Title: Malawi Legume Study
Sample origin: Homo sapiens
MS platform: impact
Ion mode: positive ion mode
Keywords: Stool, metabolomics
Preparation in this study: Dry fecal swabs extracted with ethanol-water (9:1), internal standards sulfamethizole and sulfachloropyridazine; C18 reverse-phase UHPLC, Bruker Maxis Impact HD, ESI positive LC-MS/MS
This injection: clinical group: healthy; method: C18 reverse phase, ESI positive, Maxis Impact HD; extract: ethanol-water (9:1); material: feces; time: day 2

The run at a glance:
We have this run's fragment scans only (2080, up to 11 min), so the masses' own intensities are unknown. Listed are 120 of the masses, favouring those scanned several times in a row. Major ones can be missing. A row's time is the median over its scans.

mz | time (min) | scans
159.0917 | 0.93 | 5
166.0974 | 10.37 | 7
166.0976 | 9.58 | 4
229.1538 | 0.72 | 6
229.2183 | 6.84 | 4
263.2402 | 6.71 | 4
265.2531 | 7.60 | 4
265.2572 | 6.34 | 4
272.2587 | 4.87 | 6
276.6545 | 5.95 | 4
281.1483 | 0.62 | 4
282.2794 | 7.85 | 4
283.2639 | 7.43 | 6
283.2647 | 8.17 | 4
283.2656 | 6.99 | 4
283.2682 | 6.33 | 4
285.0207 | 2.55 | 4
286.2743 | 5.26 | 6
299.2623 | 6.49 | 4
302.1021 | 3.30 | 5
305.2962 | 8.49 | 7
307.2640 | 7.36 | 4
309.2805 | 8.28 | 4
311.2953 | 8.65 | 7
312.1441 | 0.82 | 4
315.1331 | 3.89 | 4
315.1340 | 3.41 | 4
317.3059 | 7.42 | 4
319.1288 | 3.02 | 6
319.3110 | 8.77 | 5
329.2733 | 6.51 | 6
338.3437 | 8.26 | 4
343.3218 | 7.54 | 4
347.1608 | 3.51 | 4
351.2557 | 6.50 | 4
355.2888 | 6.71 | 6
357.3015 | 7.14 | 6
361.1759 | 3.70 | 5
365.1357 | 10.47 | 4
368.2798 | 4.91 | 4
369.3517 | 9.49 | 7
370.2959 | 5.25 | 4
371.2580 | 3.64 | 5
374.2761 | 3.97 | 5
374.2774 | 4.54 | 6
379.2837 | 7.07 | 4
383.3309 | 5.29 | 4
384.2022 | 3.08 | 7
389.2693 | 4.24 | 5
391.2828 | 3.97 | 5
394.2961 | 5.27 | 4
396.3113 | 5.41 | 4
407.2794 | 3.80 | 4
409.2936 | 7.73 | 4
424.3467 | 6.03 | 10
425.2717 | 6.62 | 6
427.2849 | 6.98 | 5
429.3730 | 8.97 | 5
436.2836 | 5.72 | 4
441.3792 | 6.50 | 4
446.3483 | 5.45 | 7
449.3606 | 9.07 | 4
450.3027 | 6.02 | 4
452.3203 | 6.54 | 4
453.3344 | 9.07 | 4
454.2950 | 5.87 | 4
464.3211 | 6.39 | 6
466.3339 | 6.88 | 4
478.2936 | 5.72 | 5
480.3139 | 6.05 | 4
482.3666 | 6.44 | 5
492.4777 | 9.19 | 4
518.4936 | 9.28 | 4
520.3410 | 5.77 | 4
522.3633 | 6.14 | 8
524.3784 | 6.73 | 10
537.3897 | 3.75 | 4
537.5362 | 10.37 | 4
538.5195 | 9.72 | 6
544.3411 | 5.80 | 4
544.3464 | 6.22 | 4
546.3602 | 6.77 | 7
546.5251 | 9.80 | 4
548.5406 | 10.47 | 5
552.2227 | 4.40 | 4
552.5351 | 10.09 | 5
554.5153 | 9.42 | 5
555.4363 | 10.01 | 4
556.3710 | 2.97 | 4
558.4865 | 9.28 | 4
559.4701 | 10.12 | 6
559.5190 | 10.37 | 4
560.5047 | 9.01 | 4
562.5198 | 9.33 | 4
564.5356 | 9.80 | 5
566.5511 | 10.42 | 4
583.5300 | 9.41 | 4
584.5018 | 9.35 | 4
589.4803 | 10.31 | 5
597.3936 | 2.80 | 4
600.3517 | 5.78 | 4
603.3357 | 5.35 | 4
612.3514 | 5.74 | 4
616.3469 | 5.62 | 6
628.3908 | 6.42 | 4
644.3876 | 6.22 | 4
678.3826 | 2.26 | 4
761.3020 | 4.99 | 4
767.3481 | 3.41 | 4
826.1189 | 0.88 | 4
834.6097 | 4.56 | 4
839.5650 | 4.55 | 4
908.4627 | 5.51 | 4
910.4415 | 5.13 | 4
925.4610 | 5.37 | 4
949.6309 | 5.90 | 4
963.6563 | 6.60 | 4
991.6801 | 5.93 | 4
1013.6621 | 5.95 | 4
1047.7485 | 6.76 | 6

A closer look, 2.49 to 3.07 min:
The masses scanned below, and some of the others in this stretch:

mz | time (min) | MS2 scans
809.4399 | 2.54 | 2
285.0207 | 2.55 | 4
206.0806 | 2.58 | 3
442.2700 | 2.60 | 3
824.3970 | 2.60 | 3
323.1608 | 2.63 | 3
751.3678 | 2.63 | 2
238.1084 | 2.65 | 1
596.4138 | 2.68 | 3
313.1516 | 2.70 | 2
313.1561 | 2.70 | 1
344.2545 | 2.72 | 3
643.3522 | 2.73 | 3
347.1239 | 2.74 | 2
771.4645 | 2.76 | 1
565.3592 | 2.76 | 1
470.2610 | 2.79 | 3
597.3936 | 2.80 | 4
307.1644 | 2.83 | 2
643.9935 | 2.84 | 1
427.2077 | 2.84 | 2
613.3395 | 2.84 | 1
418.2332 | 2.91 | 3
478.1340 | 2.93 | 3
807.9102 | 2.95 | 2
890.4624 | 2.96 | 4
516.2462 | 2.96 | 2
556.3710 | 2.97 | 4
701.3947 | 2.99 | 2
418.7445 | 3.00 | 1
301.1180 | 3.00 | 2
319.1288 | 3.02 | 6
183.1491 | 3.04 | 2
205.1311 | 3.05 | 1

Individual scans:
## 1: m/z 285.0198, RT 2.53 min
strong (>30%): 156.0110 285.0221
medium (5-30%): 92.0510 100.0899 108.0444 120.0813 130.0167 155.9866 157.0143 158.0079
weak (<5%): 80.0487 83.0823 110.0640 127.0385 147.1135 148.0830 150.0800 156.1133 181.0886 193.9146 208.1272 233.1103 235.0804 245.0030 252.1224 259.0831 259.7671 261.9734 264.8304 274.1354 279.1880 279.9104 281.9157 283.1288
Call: Composition C10H10ClN4O2S+; not identified further. Likely class: Benzene and substituted derivatives.
Fragment ions:
285.0221 C10H10ClN4O2S+ (precursor)
156.0110 C6H6NO2S+ (C4H4ClN3 lost)
130.0167 C4H5ClN3+ (C6H5NO2S lost)
120.0813 C8H10N+ (C2ClN3O2S lost)
108.0444 C6H6NO+ (C4H4ClN3OS lost)
92.0510 C6H6N+ (C4H4ClN3O2S lost)

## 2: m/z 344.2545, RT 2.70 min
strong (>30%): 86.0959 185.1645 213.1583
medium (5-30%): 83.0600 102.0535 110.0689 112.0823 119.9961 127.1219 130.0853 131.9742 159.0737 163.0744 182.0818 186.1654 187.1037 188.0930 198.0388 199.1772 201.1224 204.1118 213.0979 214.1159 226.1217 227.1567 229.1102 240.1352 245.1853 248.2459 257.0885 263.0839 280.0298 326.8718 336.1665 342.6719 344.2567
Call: Best ion formula, uncertain: C17H34N3O4+.
Possible structures for C17H33N3O4 [M+H]+ (probability):
0.10 Val-Ile-Ile, CCC(C)C(NC(=O)C(NC(=O)C(N)C(C)C)C(C)CC)C(=O)O
0.09 Val-Ile-Leu, CCC(C)C(NC(=O)C(N)C(C)C)C(=O)NC(CC(C)C)C(=O)O
0.05 Leu-Val-Ile, CCC(C)C(NC(=O)C(NC(=O)C(N)CC(C)C)C(C)C)C(=O)O
0.05 Leu-Val-Leu, CC(C)CC(N)C(=O)NC(C(=O)NC(CC(C)C)C(=O)O)C(C)C
0.04 Ile-Val-Ile, CCC(C)C(N)C(=O)NC(C(=O)NC(C(=O)O)C(C)CC)C(C)C
0.67 not listed
Fragment ions:
344.2567 C17H34N3O4+ (precursor)
245.1853 C12H25N2O3+ (C5H9NO lost)
227.1567 C15H19N2+
213.1583 C11H21N2O2+ (C6H13NO2 lost)
201.1224 C9H17N2O3+ (C8H17NO lost)
188.0930 C8H14NO4+ (C9H20N2 lost)
185.1645 C10H21N2O+ (C7H13NO3 lost)
182.0818 C9H12NO3+
163.0744 C10H11O2+
130.0853 C6H12NO2+
127.1219 C7H15N2+
102.0535 C4H8NO2+
86.0959 C5H12N+
83.0600 C4H7N2+

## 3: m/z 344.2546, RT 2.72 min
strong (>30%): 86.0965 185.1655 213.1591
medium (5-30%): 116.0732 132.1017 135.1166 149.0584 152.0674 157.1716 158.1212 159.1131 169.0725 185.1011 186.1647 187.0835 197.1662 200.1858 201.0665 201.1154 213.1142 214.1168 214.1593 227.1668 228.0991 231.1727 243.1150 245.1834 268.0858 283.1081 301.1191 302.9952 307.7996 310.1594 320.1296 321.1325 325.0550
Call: Best ion formula, uncertain: C17H34N3O4+. This scan alone may not settle the call.
Possible structures for C17H33N3O4 [M+H]+ (probability):
0.07 Val-Ile-Ile, CCC(C)C(NC(=O)C(NC(=O)C(N)C(C)C)C(C)CC)C(=O)O
0.06 Val-Ile-Leu, CCC(C)C(NC(=O)C(N)C(C)C)C(=O)NC(CC(C)C)C(=O)O
0.04 Leu-Val-Ile, CCC(C)C(NC(=O)C(NC(=O)C(N)CC(C)C)C(C)C)C(=O)O
0.04 Leu-Val-Leu, CC(C)CC(N)C(=O)NC(C(=O)NC(CC(C)C)C(=O)O)C(C)C
0.03 Ile-Val-Ile, CCC(C)C(N)C(=O)NC(C(=O)NC(C(=O)O)C(C)CC)C(C)C
0.76 not listed
Fragment ions:
245.1834 C12H25N2O3+ (C5H9NO lost)
214.1593 C15H20N+
214.1168 C9H16N3O3+ (C8H18O lost)
213.1591 C11H21N2O2+ (C6H13NO2 lost)
213.1142 C11H17O4+ (C6H17N3 lost)
197.1662 C11H21N2O+ (C6H13NO3 lost)
185.1655 C10H21N2O+ (C7H13NO3 lost)
159.1131 C7H15N2O2+ (C10H19NO2 lost)
157.1716 C9H21N2+ (C8H13NO4 lost)
152.0674 C3H10N3O4+ (C14H24 lost)
135.1166 C10H15+
132.1017 C6H14NO2+
86.0965 C5H12N+

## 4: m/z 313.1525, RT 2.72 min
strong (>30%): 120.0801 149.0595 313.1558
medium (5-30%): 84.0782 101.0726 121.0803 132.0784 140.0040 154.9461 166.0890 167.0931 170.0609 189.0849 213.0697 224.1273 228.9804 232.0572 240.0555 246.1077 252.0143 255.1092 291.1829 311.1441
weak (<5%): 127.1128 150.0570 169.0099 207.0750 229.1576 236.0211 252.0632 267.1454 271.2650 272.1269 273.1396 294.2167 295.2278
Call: Likely formula C18H20N2O3 ([M+H]+, ion C18H21N2O3+). This scan alone may not settle the call.
Possible structures for C18H20N2O3 [M+H]+ (probability):
0.47 Phe-Phe, NC(Cc1ccccc1)C(=O)NC(Cc1ccccc1)C(=O)O
0.53 not listed
Fragment ions:
313.1558 C18H21N2O3+ (precursor)
272.1269 C16H18NO3+ (C2H3N lost)
229.1576 C16H21O+ (C2N2O2 lost)
224.1273 C12H18NO3+ (C6H3N lost)
213.0697 C17H9+
207.0750 C10H11N2O3+ (C8H10 lost)
170.0609 C11H8NO+ (C7H13NO2 lost)
149.0595 C9H9O2+ (C9H12N2O lost)
127.1128 C8H15O+ (C10H6N2O2 lost)
120.0801 C8H10N+ (C10H11NO3 lost)
101.0726 C4H9N2O+

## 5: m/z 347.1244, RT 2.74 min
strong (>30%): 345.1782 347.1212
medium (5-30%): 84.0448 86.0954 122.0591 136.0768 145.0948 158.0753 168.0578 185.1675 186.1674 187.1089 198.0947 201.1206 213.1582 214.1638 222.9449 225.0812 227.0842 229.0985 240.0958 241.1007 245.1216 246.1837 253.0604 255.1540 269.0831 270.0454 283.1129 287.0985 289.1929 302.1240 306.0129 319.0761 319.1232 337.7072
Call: Low-mass fragments fit 86.0954 C5H12N+, 84.0448 C4H6NO+.

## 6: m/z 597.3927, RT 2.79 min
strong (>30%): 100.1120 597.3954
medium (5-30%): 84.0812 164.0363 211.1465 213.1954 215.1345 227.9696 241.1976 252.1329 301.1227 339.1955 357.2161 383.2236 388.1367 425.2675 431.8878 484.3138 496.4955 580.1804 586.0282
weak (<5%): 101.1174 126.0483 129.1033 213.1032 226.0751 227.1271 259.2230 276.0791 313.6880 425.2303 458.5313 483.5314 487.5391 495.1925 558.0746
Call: Low-mass fragments fit 100.1120 C6H14N+, 84.0812 C5H10N+.

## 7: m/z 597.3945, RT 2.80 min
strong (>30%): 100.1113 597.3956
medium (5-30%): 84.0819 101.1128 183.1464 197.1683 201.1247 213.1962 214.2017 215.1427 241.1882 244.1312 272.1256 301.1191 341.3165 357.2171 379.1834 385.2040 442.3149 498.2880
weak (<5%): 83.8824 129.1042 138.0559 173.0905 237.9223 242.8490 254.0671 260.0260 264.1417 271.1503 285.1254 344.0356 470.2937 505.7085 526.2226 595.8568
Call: Low-mass fragments fit 100.1113 C6H14N+, 84.0819 C5H10N+.

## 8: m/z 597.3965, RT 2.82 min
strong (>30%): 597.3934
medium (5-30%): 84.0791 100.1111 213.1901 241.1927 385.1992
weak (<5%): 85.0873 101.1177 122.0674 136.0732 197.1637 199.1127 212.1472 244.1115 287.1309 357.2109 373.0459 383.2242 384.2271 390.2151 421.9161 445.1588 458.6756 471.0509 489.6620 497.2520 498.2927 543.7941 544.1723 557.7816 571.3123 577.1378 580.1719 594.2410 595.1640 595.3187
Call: Low-mass fragments fit 100.1111 C6H14N+, 84.0791 C5H10N+.

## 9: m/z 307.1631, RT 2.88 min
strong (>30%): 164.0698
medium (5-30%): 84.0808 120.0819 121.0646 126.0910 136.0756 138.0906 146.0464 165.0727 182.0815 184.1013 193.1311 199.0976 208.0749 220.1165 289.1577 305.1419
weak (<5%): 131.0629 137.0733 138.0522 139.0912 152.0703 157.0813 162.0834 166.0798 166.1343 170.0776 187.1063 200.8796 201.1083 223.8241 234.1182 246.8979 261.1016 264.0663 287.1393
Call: Likely formula C16H22N2O4 ([M+H]+, ion C16H23N2O4+). This scan alone may not settle the call.
Fragment ions:
289.1577 C16H21N2O3+ (H2O lost)
208.0749 C14H10NO+
199.0976 C10H15O4+ (C6H8N2 lost)
182.0815 C9H12NO3+ (C7H11NO lost)
164.0698 C9H10NO2+ (C7H13NO2 lost)
146.0464 C5H8NO4+ (C11H15N lost)
138.0906 C8H12NO+ (C8H11NO3 lost)
136.0756 C8H10NO+ (C8H13NO3 lost)
126.0910 C7H12NO+ (C9H11NO3 lost)
121.0646 C8H9O+ (C8H14N2O3 lost)
120.0819 C8H10N+ (C8H13NO4 lost)
84.0808 C5H10N+

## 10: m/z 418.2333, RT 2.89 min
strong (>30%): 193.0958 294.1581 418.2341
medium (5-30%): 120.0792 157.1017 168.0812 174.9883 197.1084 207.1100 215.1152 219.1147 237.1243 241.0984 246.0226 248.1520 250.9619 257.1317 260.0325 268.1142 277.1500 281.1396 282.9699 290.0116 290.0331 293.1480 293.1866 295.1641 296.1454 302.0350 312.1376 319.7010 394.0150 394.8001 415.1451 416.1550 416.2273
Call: Best ion formula, uncertain: C23H28N7O+. This scan alone may not settle the call.
Possible structures for C23H27N7O [M+H]+ (probability):
0.13 O=C1NCC2(CCCC2)n2c1cc1cnc(Nc3ccc(N4CCCCC4)cn3)nc12
0.05 [C-]#[N+]c1c(C2CCNCC2)cc(Nc2cc(C)[nH]n2)nc1NCCOc1ccccc1
0.82 not listed
Fragment ions:
294.1581 C18H20N3O+ (C5H8N4 lost)
293.1480 C16H17N6+ (C7H11NO lost)
281.1396 C16H17N4O+ (C7H11N3 lost)
248.1520 C12H18N5O+ (C11H10N2 lost)
219.1147 C17H15+ (C6H13N7O lost)
197.1084 C13H13N2+
168.0812 C12H10N+
157.1017 C12H13+
120.0792 C8H10N+

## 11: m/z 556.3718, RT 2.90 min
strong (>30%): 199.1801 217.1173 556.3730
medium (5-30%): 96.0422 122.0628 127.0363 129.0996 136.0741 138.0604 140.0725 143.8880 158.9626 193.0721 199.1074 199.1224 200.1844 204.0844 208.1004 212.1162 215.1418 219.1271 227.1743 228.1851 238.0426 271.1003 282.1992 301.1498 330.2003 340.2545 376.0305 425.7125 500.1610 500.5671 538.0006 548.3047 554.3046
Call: Likely formula C27H49N5O7 ([M+H]+, ion C27H50N5O7+). Likely class: Polypeptides. This scan alone may not settle the call.
Fragment ions:
556.3730 C27H50N5O7+ (precursor)
340.2545 C13H34N5O5+
301.1498 C12H21N4O5+
282.1992 C18H24N3+
271.1003 C17H11N4+
227.1743 C12H23N2O2+
217.1173 C9H17N2O4+
199.1801 C11H23N2O+
199.1224 C13H15N2+
199.1074 C9H15N2O3+

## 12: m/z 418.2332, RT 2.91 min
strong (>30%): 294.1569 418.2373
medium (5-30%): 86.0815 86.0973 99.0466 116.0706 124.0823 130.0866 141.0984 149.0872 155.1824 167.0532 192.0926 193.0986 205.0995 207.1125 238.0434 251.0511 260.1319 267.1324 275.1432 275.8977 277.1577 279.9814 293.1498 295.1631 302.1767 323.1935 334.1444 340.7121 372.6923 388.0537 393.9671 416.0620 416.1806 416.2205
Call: Best ion formula, uncertain: C23H28N7O+. This scan alone may not settle the call.
Possible structures for C23H27N7O [M+H]+ (probability):
0.13 O=C1NCC2(CCCC2)n2c1cc1cnc(Nc3ccc(N4CCCCC4)cn3)nc12
0.05 [C-]#[N+]c1c(C2CCNCC2)cc(Nc2cc(C)[nH]n2)nc1NCCOc1ccccc1
0.82 not listed
Fragment ions:
418.2373 C23H28N7O+ (precursor)
334.1444 C17H16N7O+ (C6H12 lost)
293.1498 C16H17N6+ (C7H11NO lost)
267.1324 C14H15N6+ (C9H13NO lost)
205.0995 C16H13+
86.0973 C5H12N+

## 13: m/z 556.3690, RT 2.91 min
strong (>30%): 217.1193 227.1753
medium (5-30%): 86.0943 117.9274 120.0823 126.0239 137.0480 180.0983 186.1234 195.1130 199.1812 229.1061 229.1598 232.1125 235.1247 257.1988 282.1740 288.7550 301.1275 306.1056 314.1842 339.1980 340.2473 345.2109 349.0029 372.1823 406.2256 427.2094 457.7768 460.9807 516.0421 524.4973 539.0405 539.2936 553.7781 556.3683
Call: Likely formula C27H49N5O7 ([M+H]+, ion C27H50N5O7+). This scan alone may not settle the call.
Fragment ions:
556.3683 C27H50N5O7+ (precursor)
406.2256 C16H32N5O7+ (C11H18 lost)
345.2109 C15H29N4O5+
314.1842 C13H24N5O4+
306.1056 C9H16N5O7+
282.1740 C16H20N5+
235.1247 C16H15N2+
232.1125 C17H14N+
229.1598 C16H21O+
227.1753 C12H23N2O2+
217.1193 C9H17N2O4+
199.1812 C11H23N2O+
195.1130 C10H15N2O2+
186.1234 C8H16N3O2+
180.0983 C5H14N3O4+
120.0823 C8H10N+

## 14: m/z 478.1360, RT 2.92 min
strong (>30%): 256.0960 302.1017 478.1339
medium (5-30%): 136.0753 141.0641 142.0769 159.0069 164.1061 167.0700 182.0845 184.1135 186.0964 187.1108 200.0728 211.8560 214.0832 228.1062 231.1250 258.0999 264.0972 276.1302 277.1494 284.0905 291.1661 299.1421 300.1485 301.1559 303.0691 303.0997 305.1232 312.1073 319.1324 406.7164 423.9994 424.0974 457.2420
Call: Composition C22H24NO11+; not identified further. This scan alone may not settle the call.
Fragment ions:
478.1339 C22H24NO11+ (precursor)
319.1324 C21H19O3+ (CH5NO8 lost)
312.1073 C14H18NO7+ (C8H6O4 lost)
303.0997 C20H15O3+
303.0691 C12H15O9+ (C10H9NO2 lost)
302.1017 C16H16NO5+ (C6H8O6 lost)
284.0905 C16H14NO4+ (C6H10O7 lost)
258.0999 C11H16NO6+
256.0960 C15H14NO3+
200.0728 C12H10NO2+
187.1108 C13H15O+
184.1135 C13H14N+
167.0700 C9H11O3+
164.1061 C10H14NO+
136.0753 C8H10NO+

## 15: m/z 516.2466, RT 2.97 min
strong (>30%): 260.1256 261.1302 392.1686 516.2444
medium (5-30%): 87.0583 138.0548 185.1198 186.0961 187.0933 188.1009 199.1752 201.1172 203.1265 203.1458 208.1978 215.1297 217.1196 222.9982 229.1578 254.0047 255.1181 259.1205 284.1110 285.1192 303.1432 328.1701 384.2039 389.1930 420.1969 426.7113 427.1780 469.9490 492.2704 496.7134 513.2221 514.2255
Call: Best ion formula, uncertain: C28H35N3NaO5+. This ion alone may not settle the call.
Fragment ions:
516.2444 C28H35N3NaO5+ (precursor)
392.1686 C27H22NO2+
384.2039 C23H27N3NaO+ (C5H8O4 lost)
285.1192 C14H18N2NaO3+
215.1297 C11H19O4+
188.1009 C5H15N3NaO3+
187.0933 C7H16NaO4+
138.0548 C7H8NO2+

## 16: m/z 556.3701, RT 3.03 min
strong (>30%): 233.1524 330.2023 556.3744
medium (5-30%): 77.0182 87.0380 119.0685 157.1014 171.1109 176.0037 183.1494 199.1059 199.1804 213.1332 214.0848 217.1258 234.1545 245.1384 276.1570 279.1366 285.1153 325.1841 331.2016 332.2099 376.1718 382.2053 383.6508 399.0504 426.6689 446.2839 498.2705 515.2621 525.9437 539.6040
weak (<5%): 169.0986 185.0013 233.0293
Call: Best ion formula, uncertain: C27H50N5O7+. This scan alone may not settle the call.
Fragment ions:
556.3744 C27H50N5O7+ (precursor)
446.2839 C21H40N3O7+ (C6H10N2 lost)
382.2053 C17H28N5O5+ (C10H22O2 lost)
330.2023 C15H28N3O5+
233.1524 C15H21O2+
233.0293 C9H5N4O4+
213.1332 C9H17N4O2+
199.1804 C11H23N2O+
183.1494 C10H19N2O+
169.0986 C8H13N2O2+
157.1014 C12H13+

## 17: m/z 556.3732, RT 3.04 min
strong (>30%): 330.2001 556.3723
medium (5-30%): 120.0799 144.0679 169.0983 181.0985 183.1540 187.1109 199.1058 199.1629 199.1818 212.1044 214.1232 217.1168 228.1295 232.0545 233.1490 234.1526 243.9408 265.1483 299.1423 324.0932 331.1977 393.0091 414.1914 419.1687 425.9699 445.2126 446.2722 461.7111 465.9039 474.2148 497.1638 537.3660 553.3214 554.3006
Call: Best ion formula, uncertain: C27H50N5O7+. This scan alone may not settle the call.
Fragment ions:
556.3723 C27H50N5O7+ (precursor)
331.1977 C14H27N4O5+
265.1483 C9H21N4O5+
233.1490 C10H21N2O4+
232.0545 C7H10N3O6+
228.1295 C5H18N5O5+
214.1232 C14H16NO+
199.1818 C11H23N2O+
187.1109 C13H15O+
181.0985 C9H13N2O2+
169.0983 C8H13N2O2+
120.0799 C8H10N+

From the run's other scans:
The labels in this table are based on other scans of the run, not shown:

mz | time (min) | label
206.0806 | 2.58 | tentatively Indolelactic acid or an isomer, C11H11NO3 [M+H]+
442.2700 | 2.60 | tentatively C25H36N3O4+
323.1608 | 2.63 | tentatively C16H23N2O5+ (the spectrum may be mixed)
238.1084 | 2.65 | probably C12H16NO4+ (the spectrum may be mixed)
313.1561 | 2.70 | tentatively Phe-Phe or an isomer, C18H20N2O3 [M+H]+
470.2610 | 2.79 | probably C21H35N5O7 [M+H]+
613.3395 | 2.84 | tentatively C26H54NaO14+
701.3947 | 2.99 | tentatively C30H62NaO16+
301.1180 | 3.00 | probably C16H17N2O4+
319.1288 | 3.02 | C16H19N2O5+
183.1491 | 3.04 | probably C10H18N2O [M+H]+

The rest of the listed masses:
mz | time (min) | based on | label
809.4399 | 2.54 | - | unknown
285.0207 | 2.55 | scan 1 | C10H10ClN4O2S+
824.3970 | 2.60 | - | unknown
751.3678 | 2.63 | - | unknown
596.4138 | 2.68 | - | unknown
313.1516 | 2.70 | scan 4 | probably C18H20N2O3 [M+H]+
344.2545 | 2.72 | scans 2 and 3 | tentatively C17H34N3O4+
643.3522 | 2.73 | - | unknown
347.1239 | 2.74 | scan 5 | unknown
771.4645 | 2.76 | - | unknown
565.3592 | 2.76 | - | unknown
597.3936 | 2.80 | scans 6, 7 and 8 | unknown
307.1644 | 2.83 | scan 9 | probably C16H22N2O4 [M+H]+
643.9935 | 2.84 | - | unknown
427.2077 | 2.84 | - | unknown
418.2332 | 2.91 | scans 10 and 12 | tentatively C23H28N7O+
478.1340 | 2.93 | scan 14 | probably C22H24NO11+
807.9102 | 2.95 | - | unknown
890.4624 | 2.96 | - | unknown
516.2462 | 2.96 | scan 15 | tentatively C28H35N3NaO5+
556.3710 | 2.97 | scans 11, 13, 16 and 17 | probably C27H49N5O7 [M+H]+
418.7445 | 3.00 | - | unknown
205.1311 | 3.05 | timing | probably [M+Na]+ of the molecule that gives 183.1491 (C10H18N2O)

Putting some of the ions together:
- At 3.04 min, 2 masses probably come from one molecule, C10H18N2O: 183.1491 [M+H]+ and 205.1311 [M+Na]+.